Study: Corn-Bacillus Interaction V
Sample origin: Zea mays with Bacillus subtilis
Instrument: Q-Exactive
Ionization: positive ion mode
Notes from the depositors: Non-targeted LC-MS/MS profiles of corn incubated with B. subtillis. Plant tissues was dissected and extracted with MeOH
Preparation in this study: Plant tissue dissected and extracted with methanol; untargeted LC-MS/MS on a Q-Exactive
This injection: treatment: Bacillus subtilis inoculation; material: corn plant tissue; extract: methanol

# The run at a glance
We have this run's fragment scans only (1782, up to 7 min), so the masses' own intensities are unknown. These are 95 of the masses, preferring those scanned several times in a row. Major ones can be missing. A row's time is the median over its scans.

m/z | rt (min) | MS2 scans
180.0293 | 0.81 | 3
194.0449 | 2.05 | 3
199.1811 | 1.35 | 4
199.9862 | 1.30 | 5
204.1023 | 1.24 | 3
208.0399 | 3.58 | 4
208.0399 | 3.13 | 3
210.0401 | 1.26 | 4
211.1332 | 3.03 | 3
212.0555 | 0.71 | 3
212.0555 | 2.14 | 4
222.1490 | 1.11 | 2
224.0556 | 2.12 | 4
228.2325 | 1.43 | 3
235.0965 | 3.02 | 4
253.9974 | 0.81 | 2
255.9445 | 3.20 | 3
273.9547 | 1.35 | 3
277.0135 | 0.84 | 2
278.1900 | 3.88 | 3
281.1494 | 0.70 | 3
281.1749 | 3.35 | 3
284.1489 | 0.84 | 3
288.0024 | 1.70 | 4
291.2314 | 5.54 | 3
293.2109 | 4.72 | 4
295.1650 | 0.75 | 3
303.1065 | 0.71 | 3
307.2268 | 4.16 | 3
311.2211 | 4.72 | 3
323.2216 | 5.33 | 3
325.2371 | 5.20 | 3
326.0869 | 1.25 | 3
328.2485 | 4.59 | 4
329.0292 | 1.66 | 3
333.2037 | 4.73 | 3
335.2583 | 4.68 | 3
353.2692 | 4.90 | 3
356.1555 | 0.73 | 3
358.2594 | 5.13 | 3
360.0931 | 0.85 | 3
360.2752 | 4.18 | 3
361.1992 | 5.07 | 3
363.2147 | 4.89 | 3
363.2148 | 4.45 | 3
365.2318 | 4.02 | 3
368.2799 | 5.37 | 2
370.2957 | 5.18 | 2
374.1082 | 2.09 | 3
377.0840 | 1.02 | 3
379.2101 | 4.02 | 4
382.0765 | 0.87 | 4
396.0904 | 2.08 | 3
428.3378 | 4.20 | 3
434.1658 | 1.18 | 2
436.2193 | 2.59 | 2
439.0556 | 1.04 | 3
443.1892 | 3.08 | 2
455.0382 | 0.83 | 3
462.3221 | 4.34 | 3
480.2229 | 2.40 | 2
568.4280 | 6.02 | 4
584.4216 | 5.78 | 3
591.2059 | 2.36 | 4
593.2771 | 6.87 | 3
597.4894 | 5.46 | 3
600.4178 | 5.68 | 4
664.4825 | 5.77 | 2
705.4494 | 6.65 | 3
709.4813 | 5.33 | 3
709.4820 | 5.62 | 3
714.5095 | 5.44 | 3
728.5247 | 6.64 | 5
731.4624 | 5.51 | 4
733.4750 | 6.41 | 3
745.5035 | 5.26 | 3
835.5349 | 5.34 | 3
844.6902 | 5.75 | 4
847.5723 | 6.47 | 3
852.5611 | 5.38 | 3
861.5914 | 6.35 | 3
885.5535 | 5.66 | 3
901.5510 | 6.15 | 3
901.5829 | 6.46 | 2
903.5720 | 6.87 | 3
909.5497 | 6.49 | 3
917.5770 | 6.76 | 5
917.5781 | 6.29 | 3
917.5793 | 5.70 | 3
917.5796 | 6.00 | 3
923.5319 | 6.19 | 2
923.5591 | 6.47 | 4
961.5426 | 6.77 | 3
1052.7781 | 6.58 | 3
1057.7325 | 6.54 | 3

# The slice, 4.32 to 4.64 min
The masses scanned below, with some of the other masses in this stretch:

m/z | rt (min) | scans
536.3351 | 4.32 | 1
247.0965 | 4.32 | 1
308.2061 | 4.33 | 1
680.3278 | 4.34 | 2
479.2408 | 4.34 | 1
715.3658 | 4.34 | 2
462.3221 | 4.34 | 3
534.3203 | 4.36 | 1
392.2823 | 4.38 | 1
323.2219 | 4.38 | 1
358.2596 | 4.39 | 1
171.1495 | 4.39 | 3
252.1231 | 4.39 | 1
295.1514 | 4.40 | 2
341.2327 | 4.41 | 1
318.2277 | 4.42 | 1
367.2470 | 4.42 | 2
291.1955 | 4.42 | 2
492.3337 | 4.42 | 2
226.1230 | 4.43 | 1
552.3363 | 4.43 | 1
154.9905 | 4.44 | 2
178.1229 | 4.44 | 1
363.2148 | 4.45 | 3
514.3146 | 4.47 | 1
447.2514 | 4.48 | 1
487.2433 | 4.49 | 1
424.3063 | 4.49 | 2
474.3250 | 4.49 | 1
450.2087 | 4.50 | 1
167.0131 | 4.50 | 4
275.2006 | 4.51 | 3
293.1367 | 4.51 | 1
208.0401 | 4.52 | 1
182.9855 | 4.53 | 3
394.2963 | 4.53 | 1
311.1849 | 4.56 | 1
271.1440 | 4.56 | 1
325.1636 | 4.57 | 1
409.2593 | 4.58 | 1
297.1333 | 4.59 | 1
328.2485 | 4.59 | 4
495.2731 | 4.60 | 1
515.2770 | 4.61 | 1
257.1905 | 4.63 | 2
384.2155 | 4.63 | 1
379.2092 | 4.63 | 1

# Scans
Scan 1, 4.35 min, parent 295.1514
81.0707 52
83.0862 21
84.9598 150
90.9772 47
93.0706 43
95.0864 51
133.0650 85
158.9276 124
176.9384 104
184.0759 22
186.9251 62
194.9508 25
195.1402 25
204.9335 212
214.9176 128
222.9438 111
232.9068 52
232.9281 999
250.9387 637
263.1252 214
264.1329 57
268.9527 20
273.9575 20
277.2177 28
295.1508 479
C14H24NaO5+; most likely C14H24O5 as [M+Na]+. No structure assigned. Some main peaks are unassigned, so the spectrum may be mixed.

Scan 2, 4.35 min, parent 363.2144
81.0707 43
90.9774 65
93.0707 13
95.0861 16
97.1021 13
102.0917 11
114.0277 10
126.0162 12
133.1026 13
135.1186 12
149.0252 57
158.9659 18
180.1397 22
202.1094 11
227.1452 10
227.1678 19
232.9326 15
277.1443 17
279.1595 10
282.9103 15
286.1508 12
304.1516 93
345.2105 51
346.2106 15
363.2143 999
Ion formula probably C19H32NaO5+. This ion alone may not settle the call.

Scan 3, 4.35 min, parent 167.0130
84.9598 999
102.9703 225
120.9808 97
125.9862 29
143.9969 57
Reads as inorganic or metal-containing ion. Estimated probability 0.80.

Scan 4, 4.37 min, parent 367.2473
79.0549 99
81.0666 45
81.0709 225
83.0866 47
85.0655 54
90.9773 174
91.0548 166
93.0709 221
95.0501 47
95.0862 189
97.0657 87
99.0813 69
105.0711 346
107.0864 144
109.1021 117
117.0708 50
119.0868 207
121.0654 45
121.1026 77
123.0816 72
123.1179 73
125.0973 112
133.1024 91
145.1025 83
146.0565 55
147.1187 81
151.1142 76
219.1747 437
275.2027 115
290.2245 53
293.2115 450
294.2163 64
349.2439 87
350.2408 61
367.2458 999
Fragments with one fitting formula: 121.0654 C8H9O+, 95.0862 C7H11+, 91.0548 C7H7+, 85.0655 C5H9O+, 79.0549 C6H7+. No confident formula. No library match.

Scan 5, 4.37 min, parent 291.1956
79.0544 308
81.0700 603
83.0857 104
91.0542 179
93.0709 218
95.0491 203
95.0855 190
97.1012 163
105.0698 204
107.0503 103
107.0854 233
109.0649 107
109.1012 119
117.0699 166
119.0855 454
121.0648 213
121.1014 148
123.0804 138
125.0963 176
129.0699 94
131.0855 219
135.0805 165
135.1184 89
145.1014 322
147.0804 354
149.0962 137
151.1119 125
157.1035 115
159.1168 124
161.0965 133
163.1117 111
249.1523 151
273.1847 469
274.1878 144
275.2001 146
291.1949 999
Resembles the [M+H-2H2O]+ spectrum of FA 18:2;O3 (m/z 293.2111); the precursor differs by -H2. Ion formula C18H27O3+. Treat the relationship as a lead only.
Fragment ions: m/z 79.0544 C6H7+; m/z 81.0700 C6H9+; m/z 83.0857 C6H11+; m/z 91.0542 C7H7+; m/z 93.0709 C7H9+; m/z 95.0491 C6H7O+; m/z 95.0855 C7H11+; m/z 97.1012 C7H13+; m/z 105.0698 C8H9+; m/z 107.0854 C8H11+; m/z 109.0649 C7H9O+; m/z 109.1012 C8H13+; m/z 117.0699 C9H9+; m/z 119.0855 C9H11+; m/z 121.0648 C8H9O+; m/z 121.1014 C9H13+; m/z 123.0804 C8H11O+; m/z 125.0963 C8H13O+; m/z 129.0699 C10H9+; m/z 131.0855 C10H11+; m/z 135.0805 C9H11O+; m/z 145.1014 C11H13+; m/z 147.0804 C10H11O+; m/z 149.0962 C10H13O+; m/z 151.1119 C10H15O+; m/z 159.1168 C12H15+; m/z 161.0965 C11H13O+; m/z 163.1117 C11H15O+; m/z 273.1847 C18H25O2+ loss of H2O; m/z 291.1949 precursor

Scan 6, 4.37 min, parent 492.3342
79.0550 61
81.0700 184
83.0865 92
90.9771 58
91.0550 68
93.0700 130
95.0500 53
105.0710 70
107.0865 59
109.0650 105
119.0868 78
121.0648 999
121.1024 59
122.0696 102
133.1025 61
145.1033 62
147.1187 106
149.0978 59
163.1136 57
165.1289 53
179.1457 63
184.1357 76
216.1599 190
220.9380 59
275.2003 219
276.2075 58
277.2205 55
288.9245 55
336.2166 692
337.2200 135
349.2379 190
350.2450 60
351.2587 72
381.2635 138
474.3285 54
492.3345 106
Fragments with one fitting formula: 121.0648 C8H9O+, 109.0650 C7H9O+, 93.0700 C7H9+, 91.0550 C7H7+, 81.0700 C6H9+. No confident formula. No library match.

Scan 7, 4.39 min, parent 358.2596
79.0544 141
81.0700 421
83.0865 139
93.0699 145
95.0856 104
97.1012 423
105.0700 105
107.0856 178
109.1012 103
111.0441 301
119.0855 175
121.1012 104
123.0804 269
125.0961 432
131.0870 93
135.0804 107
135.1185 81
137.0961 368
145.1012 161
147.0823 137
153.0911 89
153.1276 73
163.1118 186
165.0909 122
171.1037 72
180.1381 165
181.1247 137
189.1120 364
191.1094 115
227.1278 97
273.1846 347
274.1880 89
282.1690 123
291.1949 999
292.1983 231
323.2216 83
C19H36NO5+; most likely C19H32O5 as [M+NH4]+. No structure assigned. Estimated probability 0.99.
Fragment ions: m/z 79.0544 C6H7+; m/z 81.0700 C6H9+; m/z 83.0865 C6H11+; m/z 93.0699 C7H9+; m/z 95.0856 C7H11+; m/z 97.1012 C7H13+; m/z 105.0700 C8H9+; m/z 107.0856 C8H11+; m/z 109.1012 C8H13+; m/z 111.0441 C6H7O2+; m/z 119.0855 C9H11+; m/z 121.1012 C9H13+; m/z 123.0804 C8H11O+; m/z 125.0961 C8H13O+; m/z 135.0804 C9H11O+; m/z 137.0961 C9H13O+; m/z 145.1012 C11H13+; m/z 153.0911 C9H13O2+; m/z 153.1276 C10H17O+; m/z 163.1118 C11H15O+; m/z 165.0909 C10H13O2+; m/z 180.1381 C11H18NO+; m/z 189.1120 C9H17O4+; m/z 227.1278 C12H19O4+; m/z 273.1846 C18H25O2+; m/z 291.1949 C18H27O3+; m/z 323.2216 C19H31O4+ loss of H2O + NH3

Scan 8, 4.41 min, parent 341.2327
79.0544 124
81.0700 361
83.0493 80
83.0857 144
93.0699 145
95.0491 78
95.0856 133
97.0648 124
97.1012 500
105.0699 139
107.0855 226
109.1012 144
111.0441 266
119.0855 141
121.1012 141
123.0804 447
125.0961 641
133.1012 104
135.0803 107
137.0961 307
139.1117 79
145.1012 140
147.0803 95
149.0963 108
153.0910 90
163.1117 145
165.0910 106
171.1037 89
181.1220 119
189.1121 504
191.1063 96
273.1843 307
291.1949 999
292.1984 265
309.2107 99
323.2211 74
Elutes with scan 7, and together they fit one molecule, C19H32O5, as [M+NH4]+ there and [M+H]+ here. The ion is then C19H33O5+.
Fragment ions: m/z 79.0544 C6H7+; m/z 81.0700 C6H9+; m/z 83.0493 C5H7O+; m/z 83.0857 C6H11+; m/z 93.0699 C7H9+; m/z 95.0491 C6H7O+; m/z 95.0856 C7H11+; m/z 97.0648 C6H9O+; m/z 97.1012 C7H13+; m/z 105.0699 C8H9+; m/z 107.0855 C8H11+; m/z 109.1012 C8H13+; m/z 111.0441 C6H7O2+; m/z 119.0855 C9H11+; m/z 121.1012 C9H13+; m/z 123.0804 C8H11O+; m/z 125.0961 C8H13O+; m/z 133.1012 C10H13+; m/z 135.0803 C9H11O+; m/z 137.0961 C9H13O+; m/z 139.1117 C9H15O+; m/z 145.1012 C11H13+; m/z 147.0803 C10H11O+; m/z 149.0963 C10H13O+; m/z 153.0910 C9H13O2+; m/z 163.1117 C11H15O+; m/z 165.0910 C10H13O2+; m/z 181.1220 C11H17O2+; m/z 189.1121 C9H17O4+; m/z 273.1843 C18H25O2+; m/z 291.1949 C18H27O3+; m/z 323.2211 C19H31O4+ loss of H2O

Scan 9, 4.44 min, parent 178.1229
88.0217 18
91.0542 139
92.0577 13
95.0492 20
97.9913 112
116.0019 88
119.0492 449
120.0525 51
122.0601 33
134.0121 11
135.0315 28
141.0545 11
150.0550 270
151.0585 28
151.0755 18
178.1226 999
The ion is C11H16NO+. Estimated probability 0.96.
Fragment ions: m/z 91.0542 C7H7+ loss of C4H9NO; m/z 95.0492 C6H7O+ loss of C5H9N; m/z 119.0492 C8H7O+ loss of C3H9N; m/z 122.0601 C7H8NO+ loss of C4H8; m/z 178.1226 precursor

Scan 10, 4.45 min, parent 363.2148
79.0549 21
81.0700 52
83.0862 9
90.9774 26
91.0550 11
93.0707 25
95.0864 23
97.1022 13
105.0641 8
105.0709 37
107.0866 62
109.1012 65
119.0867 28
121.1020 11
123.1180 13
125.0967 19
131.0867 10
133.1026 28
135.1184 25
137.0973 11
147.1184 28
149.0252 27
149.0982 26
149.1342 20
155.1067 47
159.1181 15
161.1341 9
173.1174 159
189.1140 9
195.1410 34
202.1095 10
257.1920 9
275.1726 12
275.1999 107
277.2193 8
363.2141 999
Appears at about the same time as scan 7, and together they fit one molecule, C19H32O5, as [M+NH4]+ there and [M+Na]+ here. So this ion is probably C19H32NaO5+.
Fragment ions: m/z 79.0549 C6H7+; m/z 81.0700 C6H9+; m/z 83.0862 C6H11+; m/z 91.0550 C7H7+; m/z 93.0707 C7H9+; m/z 95.0864 C7H11+; m/z 97.1022 C7H13+; m/z 105.0709 C8H9+; m/z 107.0866 C8H11+; m/z 109.1012 C8H13+; m/z 121.1020 C9H13+; m/z 125.0967 C8H13O+; m/z 155.1067 C9H15O2+; m/z 173.1174 C9H17O3+; m/z 275.1999 C18H27O2+; m/z 363.2141 precursor

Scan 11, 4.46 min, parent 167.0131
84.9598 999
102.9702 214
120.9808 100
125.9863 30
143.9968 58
Reads as inorganic or metal-containing ion. Estimated probability 0.80.

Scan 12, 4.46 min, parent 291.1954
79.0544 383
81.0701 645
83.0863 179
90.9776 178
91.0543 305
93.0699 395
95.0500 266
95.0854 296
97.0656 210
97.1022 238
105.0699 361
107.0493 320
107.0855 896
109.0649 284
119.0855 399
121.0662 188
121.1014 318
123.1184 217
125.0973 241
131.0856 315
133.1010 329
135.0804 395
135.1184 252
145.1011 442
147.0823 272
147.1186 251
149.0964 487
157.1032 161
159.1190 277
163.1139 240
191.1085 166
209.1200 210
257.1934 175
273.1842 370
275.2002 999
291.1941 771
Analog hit: FA 18:2;O3 | [M+H-2H2O]+ | delta -2.0157 | -H2. That gives C18H27O3+. Treat the relationship as a lead only.
Fragment ions: m/z 79.0544 C6H7+; m/z 81.0701 C6H9+; m/z 83.0863 C6H11+; m/z 91.0543 C7H7+; m/z 93.0699 C7H9+; m/z 95.0500 C6H7O+; m/z 95.0854 C7H11+; m/z 97.0656 C6H9O+; m/z 97.1022 C7H13+; m/z 105.0699 C8H9+; m/z 107.0493 C7H7O+; m/z 107.0855 C8H11+; m/z 109.0649 C7H9O+; m/z 119.0855 C9H11+; m/z 121.1014 C9H13+; m/z 131.0856 C10H11+; m/z 133.1010 C10H13+; m/z 135.0804 C9H11O+; m/z 145.1011 C11H13+; m/z 149.0964 C10H13O+; m/z 273.1842 C18H25O2+ loss of H2O; m/z 291.1941 precursor

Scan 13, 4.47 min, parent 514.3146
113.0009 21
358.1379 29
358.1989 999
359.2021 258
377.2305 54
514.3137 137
Ion formula probably C28H45NNaO6+. This ion alone may not settle the call. Estimated probability 0.78.
Fragment ions: m/z 358.1989 C19H29NNaO4+; m/z 377.2305 C20H34NaO5+; m/z 514.3137 precursor

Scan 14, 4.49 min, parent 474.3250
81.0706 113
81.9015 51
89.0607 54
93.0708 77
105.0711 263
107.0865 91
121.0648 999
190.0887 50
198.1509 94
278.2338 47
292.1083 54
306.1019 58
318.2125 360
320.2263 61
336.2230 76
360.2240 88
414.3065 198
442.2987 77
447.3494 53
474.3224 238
Fragments with one fitting formula: 121.0648 C8H9O+, 81.0706 C6H9+. No confident formula. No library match.

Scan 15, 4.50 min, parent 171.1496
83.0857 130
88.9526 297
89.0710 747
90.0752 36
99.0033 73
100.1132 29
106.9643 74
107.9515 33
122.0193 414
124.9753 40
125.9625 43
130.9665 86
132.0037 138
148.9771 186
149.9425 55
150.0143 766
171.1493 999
Ion formula probably C9H19N2O+. This spectrum alone may not be enough to confirm it.

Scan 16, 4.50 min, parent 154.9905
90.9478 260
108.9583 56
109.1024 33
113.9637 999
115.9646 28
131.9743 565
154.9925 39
Reads as inorganic or metal-containing ion. Estimated probability 0.80.

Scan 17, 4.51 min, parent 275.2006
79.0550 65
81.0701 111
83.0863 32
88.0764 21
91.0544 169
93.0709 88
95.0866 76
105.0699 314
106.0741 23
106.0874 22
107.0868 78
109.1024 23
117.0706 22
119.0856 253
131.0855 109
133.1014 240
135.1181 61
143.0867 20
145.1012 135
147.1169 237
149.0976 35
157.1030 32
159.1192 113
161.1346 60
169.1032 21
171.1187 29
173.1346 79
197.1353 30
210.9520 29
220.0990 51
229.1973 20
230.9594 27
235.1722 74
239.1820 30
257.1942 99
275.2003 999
The ion is C18H27O2+. Estimated probability 1.00. Class: Fatty Acyls.
Fragment ions: m/z 79.0550 C6H7+; m/z 81.0701 C6H9+; m/z 83.0863 C6H11+; m/z 91.0544 C7H7+; m/z 93.0709 C7H9+; m/z 105.0699 C8H9+; m/z 117.0706 C9H9+; m/z 119.0856 C9H11+; m/z 131.0855 C10H11+; m/z 133.1014 C10H13+; m/z 145.1012 C11H13+; m/z 147.1169 C11H15+; m/z 275.2003 precursor

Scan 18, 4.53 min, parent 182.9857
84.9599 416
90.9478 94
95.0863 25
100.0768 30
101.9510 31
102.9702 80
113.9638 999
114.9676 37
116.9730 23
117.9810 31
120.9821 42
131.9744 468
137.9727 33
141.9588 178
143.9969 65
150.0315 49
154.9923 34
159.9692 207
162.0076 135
Reads as inorganic or metal-containing ion. Estimated probability 0.80.

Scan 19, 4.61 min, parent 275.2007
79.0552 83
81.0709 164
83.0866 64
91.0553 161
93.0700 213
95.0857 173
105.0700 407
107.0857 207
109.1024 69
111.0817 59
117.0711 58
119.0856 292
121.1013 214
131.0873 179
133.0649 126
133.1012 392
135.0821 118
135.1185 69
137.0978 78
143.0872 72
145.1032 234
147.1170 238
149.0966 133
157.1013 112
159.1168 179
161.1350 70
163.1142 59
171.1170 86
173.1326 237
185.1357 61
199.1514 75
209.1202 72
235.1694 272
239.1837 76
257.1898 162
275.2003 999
The ion is C18H27O2+. Estimated probability 1.00. Class: Fatty Acyls.
Fragment ions: m/z 79.0552 C6H7+; m/z 81.0709 C6H9+; m/z 83.0866 C6H11+; m/z 93.0700 C7H9+; m/z 95.0857 C7H11+; m/z 105.0700 C8H9+; m/z 107.0857 C8H11+; m/z 119.0856 C9H11+; m/z 121.1013 C9H13+; m/z 133.0649 C9H9O+; m/z 133.1012 C10H13+; m/z 147.1170 C11H15+; m/z 149.0966 C10H13O+; m/z 157.1013 C12H13+; m/z 159.1168 C12H15+; m/z 171.1170 C13H15+; m/z 173.1326 C13H17+; m/z 235.1694 C15H23O2+ loss of C3H4; m/z 257.1898 C18H25O+ loss of H2O; m/z 275.2003 precursor

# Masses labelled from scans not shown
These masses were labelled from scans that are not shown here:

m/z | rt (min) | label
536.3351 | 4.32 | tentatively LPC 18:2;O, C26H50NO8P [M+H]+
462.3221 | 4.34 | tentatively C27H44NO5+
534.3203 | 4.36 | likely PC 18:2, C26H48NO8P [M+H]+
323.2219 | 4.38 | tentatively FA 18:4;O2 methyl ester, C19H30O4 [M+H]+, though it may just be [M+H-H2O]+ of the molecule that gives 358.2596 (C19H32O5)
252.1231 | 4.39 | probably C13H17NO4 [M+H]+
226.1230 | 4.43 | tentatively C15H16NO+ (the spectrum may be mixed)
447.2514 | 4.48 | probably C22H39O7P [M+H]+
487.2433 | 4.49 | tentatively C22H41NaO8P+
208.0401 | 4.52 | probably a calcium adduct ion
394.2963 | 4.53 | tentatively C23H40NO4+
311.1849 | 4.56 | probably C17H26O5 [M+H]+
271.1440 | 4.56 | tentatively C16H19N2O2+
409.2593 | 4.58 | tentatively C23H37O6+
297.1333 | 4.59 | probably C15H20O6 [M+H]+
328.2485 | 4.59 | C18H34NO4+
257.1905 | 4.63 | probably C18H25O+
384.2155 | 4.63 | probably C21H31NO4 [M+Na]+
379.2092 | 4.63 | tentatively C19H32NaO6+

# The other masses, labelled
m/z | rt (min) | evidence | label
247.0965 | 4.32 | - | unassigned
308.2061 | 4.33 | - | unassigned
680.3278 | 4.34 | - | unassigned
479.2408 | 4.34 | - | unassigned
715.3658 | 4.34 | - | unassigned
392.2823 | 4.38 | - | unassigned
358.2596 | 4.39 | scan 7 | probably C19H32O5 [M+NH4]+
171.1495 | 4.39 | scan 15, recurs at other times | tentatively C9H19N2O+ (perhaps background, or a peak's tail)
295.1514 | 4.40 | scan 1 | probably C14H24O5 [M+Na]+ (the spectrum may be mixed)
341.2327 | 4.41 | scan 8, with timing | probably [M+H]+ of the molecule that gives 358.2596 (C19H32O5)
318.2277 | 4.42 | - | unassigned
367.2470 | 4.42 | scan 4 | unassigned
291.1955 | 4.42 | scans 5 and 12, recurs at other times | C18H27O3+ (perhaps background, or a peak's tail)
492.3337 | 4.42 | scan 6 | unassigned
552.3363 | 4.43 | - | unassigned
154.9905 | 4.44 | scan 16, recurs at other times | probably an inorganic or metal-containing ion (perhaps background, or a peak's tail)
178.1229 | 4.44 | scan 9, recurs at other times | C11H16NO+ (perhaps background, or a peak's tail)
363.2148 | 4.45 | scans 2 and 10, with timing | probably [M+Na]+ of the molecule that gives 358.2596 (C19H32O5)
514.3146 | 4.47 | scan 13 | tentatively C28H45NNaO6+
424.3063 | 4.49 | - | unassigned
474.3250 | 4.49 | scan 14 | unassigned
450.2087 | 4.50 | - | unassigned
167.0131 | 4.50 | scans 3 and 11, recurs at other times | probably an inorganic or metal-containing ion (perhaps background, or a peak's tail)
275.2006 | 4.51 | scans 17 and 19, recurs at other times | C18H27O2+ (perhaps background, or a peak's tail)
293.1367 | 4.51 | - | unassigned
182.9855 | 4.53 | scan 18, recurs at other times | probably an inorganic or metal-containing ion (perhaps background, or a peak's tail)
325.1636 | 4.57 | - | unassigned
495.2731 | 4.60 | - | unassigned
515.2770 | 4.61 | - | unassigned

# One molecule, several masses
- At 4.39 min, 3 masses probably come from one molecule, C19H32O5: 358.2596 [M+NH4]+, 341.2327 [M+H]+ and 363.2148 [M+Na]+.